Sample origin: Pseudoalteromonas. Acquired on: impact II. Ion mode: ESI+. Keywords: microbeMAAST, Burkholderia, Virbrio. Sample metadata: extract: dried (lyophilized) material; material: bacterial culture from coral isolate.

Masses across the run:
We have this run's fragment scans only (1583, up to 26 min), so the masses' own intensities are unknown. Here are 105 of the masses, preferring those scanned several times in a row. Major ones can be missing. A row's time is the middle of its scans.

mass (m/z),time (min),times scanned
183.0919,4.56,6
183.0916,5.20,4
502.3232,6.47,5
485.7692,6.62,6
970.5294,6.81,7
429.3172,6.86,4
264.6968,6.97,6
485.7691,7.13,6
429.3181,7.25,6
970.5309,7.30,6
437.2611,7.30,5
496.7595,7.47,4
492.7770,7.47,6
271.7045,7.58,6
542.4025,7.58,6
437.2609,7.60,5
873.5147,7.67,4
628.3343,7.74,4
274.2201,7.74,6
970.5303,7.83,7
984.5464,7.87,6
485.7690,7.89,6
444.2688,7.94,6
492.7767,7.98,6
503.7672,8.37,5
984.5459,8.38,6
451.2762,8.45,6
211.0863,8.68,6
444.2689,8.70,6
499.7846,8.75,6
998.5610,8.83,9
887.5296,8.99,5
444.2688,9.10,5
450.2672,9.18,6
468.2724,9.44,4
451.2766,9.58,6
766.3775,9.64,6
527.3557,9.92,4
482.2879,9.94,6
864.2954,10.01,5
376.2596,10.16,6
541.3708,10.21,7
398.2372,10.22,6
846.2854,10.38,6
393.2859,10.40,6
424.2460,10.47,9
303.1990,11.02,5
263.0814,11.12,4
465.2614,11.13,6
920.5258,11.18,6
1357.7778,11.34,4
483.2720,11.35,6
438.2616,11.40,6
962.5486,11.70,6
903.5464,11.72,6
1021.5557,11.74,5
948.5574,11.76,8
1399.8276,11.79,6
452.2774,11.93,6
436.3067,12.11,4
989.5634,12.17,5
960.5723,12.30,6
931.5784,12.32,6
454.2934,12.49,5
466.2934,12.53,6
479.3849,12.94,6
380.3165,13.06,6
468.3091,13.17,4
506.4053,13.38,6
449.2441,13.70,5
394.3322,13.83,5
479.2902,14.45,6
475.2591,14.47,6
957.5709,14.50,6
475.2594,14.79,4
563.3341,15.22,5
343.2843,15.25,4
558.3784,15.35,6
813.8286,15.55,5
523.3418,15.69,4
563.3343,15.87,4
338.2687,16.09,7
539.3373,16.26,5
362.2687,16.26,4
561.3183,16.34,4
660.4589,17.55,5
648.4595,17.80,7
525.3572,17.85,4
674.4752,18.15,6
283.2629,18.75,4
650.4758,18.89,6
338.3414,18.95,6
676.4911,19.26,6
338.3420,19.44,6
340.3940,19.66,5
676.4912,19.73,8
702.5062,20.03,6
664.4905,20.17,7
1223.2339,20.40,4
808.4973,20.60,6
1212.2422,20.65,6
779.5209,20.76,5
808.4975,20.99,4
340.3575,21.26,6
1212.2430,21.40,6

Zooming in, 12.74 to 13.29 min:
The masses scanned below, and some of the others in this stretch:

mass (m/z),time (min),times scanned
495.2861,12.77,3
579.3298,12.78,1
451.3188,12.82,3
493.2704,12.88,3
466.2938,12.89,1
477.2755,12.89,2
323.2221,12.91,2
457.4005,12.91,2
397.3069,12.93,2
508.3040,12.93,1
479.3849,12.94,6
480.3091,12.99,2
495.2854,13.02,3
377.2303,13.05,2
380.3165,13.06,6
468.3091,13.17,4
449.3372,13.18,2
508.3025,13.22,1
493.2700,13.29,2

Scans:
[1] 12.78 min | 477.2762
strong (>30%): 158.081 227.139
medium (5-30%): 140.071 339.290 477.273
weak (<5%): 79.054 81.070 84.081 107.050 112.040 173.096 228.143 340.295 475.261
By mass alone: 158.081 C7H12NO3+, 140.071 C7H10NO2+.

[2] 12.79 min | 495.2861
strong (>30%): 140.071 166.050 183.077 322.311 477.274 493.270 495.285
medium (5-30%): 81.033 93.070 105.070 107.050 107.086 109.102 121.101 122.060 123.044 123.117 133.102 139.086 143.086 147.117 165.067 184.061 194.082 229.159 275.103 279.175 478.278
Likely formula C29H38N2O5 ([M+H]+, ion C29H39N2O5+). (p = 0.97).
Assigned peaks:
- 81.033 = C5H5O+
- 93.070 = C7H9+
- 105.070 = C8H9+
- 107.050 = C7H7O+
- 107.086 = C8H11+
- 109.102 = C8H13+
- 121.101 = C9H13+
- 122.060 = C7H8NO+
- 123.044 = C7H7O2+
- 123.117 = C9H15+
- 133.102 = C10H13+
- 139.086 = C7H11N2O+
- 140.071 = C7H10NO2+
- 143.086 = C11H11+
- 147.117 = C11H15+
- 165.067 = C8H9N2O2+
- 166.050 = C8H8NO3+
- 183.077 = C8H11N2O3+
- 184.061 = C8H10NO4+
- 194.082 = C10H12NO3+
- 229.159 = C16H21O+
- 275.103 = C14H15N2O4+
- 279.175 = C20H23O+
- 477.274 = C29H37N2O4+
- 495.285 = C29H39N2O5+ (precursor)
Structure candidates for C29H38N2O5 [M+H]+, most likely first:
- Ikarugamycin epoxide, CCC1C(C)CC2C3CC4C=CC(O)=C5C(=O)NC(CCCNC(=O)C=CCC4C3C3OC3C12)C5=O (13%)
- Xanthobaccin C, CCC1CC2CC3C4CC=CC(=O)NCCCC5NC(=O)C(=C5O)C(=O)C=CC4CC(=O)C3C2C1C (6%)
- not listed (81%)

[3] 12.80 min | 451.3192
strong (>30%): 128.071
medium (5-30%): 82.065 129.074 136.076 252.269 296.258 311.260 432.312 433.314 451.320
By mass alone: 136.076 C8H10NO+, 128.071 C6H10NO2+, 82.065 C5H8N+.

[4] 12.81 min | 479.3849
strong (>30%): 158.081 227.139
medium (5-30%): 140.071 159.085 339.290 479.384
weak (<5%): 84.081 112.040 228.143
Ion formula probably C28H51N2O4+. This scan alone may not settle the call. (p = 0.77).
Assigned peaks:
- 84.081 = C5H10N+
- 140.071 = C7H10NO2+
- 158.081 = C7H12NO3+
- 227.139 = C11H19N2O3+
- 339.290 = C21H39O3+
- 479.384 = C28H51N2O4+ (precursor)

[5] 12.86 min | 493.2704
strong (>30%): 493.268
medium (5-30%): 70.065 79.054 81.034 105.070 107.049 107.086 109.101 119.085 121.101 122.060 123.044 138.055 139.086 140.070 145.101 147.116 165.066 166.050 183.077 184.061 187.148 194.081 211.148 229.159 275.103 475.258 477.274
Likely formula C29H36N2O5 ([M+H]+, ion C29H37N2O5+). (p = 0.87).
Assigned peaks:
- 70.065 = C4H8N+
- 79.054 = C6H7+
- 81.034 = C5H5O+
- 105.070 = C8H9+
- 107.049 = C7H7O+
- 107.086 = C8H11+
- 109.101 = C8H13+
- 119.085 = C9H11+
- 121.101 = C9H13+
- 122.060 = C7H8NO+
- 123.044 = C7H7O2+
- 138.055 = C7H8NO2+
- 139.086 = C7H11N2O+
- 140.070 = C7H10NO2+
- 145.101 = C11H13+
- 147.116 = C11H15+
- 165.066 = C8H9N2O2+
- 166.050 = C8H8NO3+
- 183.077 = C8H11N2O3+
- 184.061 = C8H10NO4+
- 187.148 = C14H19+
- 194.081 = C10H12NO3+
- 211.148 = C16H19+
- 229.159 = C16H21O+
- 275.103 = C14H15N2O4+
- 475.258 = C29H35N2O4+
- 493.268 = C29H37N2O5+ (precursor)

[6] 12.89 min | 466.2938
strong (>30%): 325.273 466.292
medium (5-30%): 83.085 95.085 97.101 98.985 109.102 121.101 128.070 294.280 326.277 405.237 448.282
[M+H]+ of LPE 17:1, C22H44NO7P (rule-based lipid annotation). The chain is known only by its carbons and double bonds.
Assigned peaks:
- 83.085 = C6H11+
- 95.085 = C7H11+
- 97.101 = C7H13+
- 98.985 = H4O4P+
- 109.102 = C8H13+
- 121.101 = C9H13+
- 128.070 = C6H10NO2+
- 294.280 = C19H36NO+
- 325.273 = C20H37O3+
- 448.282 = C22H43NO6P+
- 466.292 = C22H45NO7P+ (precursor)

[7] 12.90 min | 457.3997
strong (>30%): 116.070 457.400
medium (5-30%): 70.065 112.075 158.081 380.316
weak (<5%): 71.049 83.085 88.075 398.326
Ranked ion formulas (unconfirmed): C26H53N2O4+, score 0.75. Top candidate: [M+H]+ of C26H52N2O4. If C26H53N2O4+: fragments: 398.326 C23H44NO4+, 380.316 C23H42NO3+, 158.081 C7H12NO3+, 116.070 C5H10NO2+, 112.075 C6H10NO+, 88.075 C4H10NO+, 83.085 C6H11+, 71.049 C4H7O+, 70.065 C4H8N+. Losses from the precursor: C3H9N to 398.326.

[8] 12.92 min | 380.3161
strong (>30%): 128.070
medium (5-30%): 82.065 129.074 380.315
Likely formula C23H41NO3 ([M+H]+, ion C23H42NO3+). (p = 0.91).
Assigned peaks:
- 82.065 = C5H8N+
- 128.070 = C6H10NO2+
- 380.315 = C23H42NO3+ (precursor)

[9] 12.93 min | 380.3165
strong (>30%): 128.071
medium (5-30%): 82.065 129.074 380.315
Likely formula C23H41NO3 ([M+H]+, ion C23H42NO3+). (p = 0.91).
Assigned peaks:
- 82.065 = C5H8N+
- 128.071 = C6H10NO2+
- 380.315 = C23H42NO3+ (precursor)

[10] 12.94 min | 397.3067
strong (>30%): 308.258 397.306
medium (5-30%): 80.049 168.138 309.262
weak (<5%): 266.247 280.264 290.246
Ion formula probably C22H41N2O4+. (p = 0.52).
Assigned peaks:
- 80.049 = C5H6N+
- 168.138 = C10H18NO+
- 308.258 = C19H34NO2+
- 397.306 = C22H41N2O4+ (precursor)

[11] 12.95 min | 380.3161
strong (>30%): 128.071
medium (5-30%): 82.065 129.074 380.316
Likely formula C23H41NO3 ([M+H]+, ion C23H42NO3+). (p = 0.91).
Assigned peaks:
- 82.065 = C5H8N+
- 128.071 = C6H10NO2+
- 380.316 = C23H42NO3+ (precursor)

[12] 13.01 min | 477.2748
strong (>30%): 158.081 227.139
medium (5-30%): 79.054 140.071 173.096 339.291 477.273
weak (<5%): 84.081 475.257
The ion is C29H37N2O4+. Another ion of the same compound would help confirm this. (p = 0.95).
Assigned peaks:
- 79.054 = C6H7+
- 84.081 = C5H10N+
- 140.071 = C7H10NO2+
- 158.081 = C7H12NO3+
- 173.096 = C12H13O+
- 227.139 = C11H19N2O3+
- 477.273 = C29H37N2O4+ (precursor)

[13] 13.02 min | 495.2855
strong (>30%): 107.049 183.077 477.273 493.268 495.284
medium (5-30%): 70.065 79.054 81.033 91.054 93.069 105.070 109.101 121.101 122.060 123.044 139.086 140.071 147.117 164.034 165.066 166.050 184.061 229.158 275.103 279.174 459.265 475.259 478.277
Likely formula C29H38N2O5 ([M+H]+, ion C29H39N2O5+). (p = 0.96).
Assigned peaks:
- 70.065 = C4H8N+
- 79.054 = C6H7+
- 81.033 = C5H5O+
- 91.054 = C7H7+
- 93.069 = C7H9+
- 105.070 = C8H9+
- 107.049 = C7H7O+
- 109.101 = C8H13+
- 121.101 = C9H13+
- 122.060 = C7H8NO+
- 123.044 = C7H7O2+
- 139.086 = C7H11N2O+
- 140.071 = C7H10NO2+
- 147.117 = C11H15+
- 164.034 = C8H6NO3+
- 165.066 = C8H9N2O2+
- 166.050 = C8H8NO3+
- 183.077 = C8H11N2O3+
- 184.061 = C8H10NO4+
- 229.158 = C16H21O+
- 275.103 = C14H15N2O4+
- 279.174 = C20H23O+
- 459.265 = C29H35N2O3+
- 477.273 = C29H37N2O4+
- 495.284 = C29H39N2O5+ (precursor)

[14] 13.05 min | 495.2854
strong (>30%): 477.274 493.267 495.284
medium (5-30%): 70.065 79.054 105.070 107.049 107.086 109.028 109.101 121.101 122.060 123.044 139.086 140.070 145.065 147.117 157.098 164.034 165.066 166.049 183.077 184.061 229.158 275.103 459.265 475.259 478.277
Likely formula C29H38N2O5 ([M+H]+, ion C29H39N2O5+). (p = 0.96).
Assigned peaks:
- 70.065 = C4H8N+
- 79.054 = C6H7+
- 105.070 = C8H9+
- 107.049 = C7H7O+
- 107.086 = C8H11+
- 109.028 = C6H5O2+
- 109.101 = C8H13+
- 121.101 = C9H13+
- 122.060 = C7H8NO+
- 123.044 = C7H7O2+
- 139.086 = C7H11N2O+
- 140.070 = C7H10NO2+
- 145.065 = C10H9O+
- 147.117 = C11H15+
- 157.098 = C7H13N2O2+
- 164.034 = C8H6NO3+
- 165.066 = C8H9N2O2+
- 166.049 = C8H8NO3+
- 183.077 = C8H11N2O3+
- 184.061 = C8H10NO4+
- 229.158 = C16H21O+
- 275.103 = C14H15N2O4+
- 459.265 = C29H35N2O3+
- 477.274 = C29H37N2O4+
- 495.284 = C29H39N2O5+ (precursor)
Structure candidates for C29H38N2O5 [M+H]+, most likely first:
- Ikarugamycin epoxide, CCC1C(C)CC2C3CC4C=CC(O)=C5C(=O)NC(CCCNC(=O)C=CCC4C3C3OC3C12)C5=O (12%)
- Xanthobaccin C, CCC1CC2CC3C4CC=CC(=O)NCCCC5NC(=O)C(=C5O)C(=O)C=CC4CC(=O)C3C2C1C (6%)
- not listed (82%)

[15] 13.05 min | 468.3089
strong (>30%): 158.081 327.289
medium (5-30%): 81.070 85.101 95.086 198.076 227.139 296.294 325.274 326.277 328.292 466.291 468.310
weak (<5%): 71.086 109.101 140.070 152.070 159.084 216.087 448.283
LPE 17:0, C22H46NO7P, [M+H]+; lysophosphatidylethanolamine by its class-specific fragments.
Assigned peaks:
- 81.070 = C6H9+
- 85.101 = C6H13+
- 95.086 = C7H11+
- 109.101 = C8H13+
- 140.070 = C7H10NO2+
- 152.070 = C8H10NO2+
- 158.081 = C7H12NO3+
- 198.076 = C9H12NO4+
- 296.294 = C19H38NO+
- 325.274 = C20H37O3+
- 327.289 = C20H39O3+
- 468.310 = C22H47NO7P+ (precursor)

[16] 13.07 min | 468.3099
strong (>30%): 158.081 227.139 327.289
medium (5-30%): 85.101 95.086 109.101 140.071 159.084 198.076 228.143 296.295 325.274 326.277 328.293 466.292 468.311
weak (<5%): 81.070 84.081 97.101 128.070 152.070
lysophosphatidylethanolamine; LPE 17:0; C22H46NO7P; [M+H]+.
Assigned peaks:
- 81.070 = C6H9+
- 85.101 = C6H13+
- 95.086 = C7H11+
- 97.101 = C7H13+
- 109.101 = C8H13+
- 140.071 = C7H10NO2+
- 152.070 = C8H10NO2+
- 158.081 = C7H12NO3+
- 198.076 = C9H12NO4+
- 296.295 = C19H38NO+
- 325.274 = C20H37O3+
- 327.289 = C20H39O3+
- 468.311 = C22H47NO7P+ (precursor)

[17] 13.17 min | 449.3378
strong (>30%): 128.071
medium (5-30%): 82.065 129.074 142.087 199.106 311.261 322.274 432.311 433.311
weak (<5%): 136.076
Ion formula probably C26H45N2O4+. (p = 0.65).
Assigned peaks:
- 82.065 = C5H8N+
- 128.071 = C6H10NO2+
- 142.087 = C7H12NO2+
- 322.274 = C20H36NO2+
- 432.311 = C26H42NO4+

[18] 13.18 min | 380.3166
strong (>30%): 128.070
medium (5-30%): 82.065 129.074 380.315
Likely formula C23H41NO3 ([M+H]+, ion C23H42NO3+). (p = 0.91).
Assigned peaks:
- 82.065 = C5H8N+
- 128.070 = C6H10NO2+
- 380.315 = C23H42NO3+ (precursor)

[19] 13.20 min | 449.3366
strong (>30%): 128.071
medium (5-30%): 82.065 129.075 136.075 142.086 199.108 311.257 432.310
Ion formula probably C26H45N2O4+. (p = 0.65).
Assigned peaks:
- 82.065 = C5H8N+
- 128.071 = C6H10NO2+
- 136.075 = C8H10NO+
- 142.086 = C7H12NO2+
- 199.108 = C9H15N2O3+
- 311.257 = C19H35O3+
- 432.310 = C26H42NO4+

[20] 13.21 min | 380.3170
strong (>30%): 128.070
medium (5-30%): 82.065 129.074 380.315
Likely formula C23H41NO3 ([M+H]+, ion C23H42NO3+). (p = 0.91).
Assigned peaks:
- 82.065 = C5H8N+
- 128.070 = C6H10NO2+
- 380.315 = C23H42NO3+ (precursor)

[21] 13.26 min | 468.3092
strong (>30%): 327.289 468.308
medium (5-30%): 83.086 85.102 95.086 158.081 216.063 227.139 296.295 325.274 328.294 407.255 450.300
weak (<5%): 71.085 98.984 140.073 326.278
[M+H]+ of LPE 17:0, C22H46NO7P (rule-based lipid annotation).
Assigned peaks:
- 83.086 = C6H11+
- 85.102 = C6H13+
- 95.086 = C7H11+
- 98.984 = H4O4P+
- 158.081 = C7H12NO3+
- 216.063 = C5H15NO6P+
- 296.295 = C19H38NO+
- 325.274 = C20H37O3+
- 327.289 = C20H39O3+
- 407.255 = C20H40O6P+
- 468.308 = C22H47NO7P+ (precursor)

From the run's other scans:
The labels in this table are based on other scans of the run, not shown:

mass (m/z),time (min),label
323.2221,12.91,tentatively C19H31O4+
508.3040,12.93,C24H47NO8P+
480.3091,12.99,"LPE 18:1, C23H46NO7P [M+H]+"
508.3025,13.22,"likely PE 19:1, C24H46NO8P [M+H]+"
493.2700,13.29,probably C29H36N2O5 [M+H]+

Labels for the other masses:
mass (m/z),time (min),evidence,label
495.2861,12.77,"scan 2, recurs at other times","probably C29H38N2O5 [M+H]+ (perhaps background, or a peak's tail)"
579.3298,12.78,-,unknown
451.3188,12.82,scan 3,unknown
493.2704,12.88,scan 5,probably C29H36N2O5 [M+H]+
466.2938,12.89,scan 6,"LPE 17:1, C22H44NO7P [M+H]+"
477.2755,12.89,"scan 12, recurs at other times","probably C29H37N2O4+ (perhaps background, or a peak's tail)"
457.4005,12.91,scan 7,unknown
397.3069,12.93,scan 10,tentatively C22H41N2O4+
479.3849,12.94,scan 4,tentatively C28H51N2O4+
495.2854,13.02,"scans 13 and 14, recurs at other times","probably C29H38N2O5 [M+H]+ (perhaps background, or a peak's tail)"
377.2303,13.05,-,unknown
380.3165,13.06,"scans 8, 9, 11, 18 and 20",probably C23H41NO3 [M+H]+
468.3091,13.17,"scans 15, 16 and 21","LPE 17:0, C22H46NO7P [M+H]+"
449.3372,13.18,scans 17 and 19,tentatively C26H45N2O4+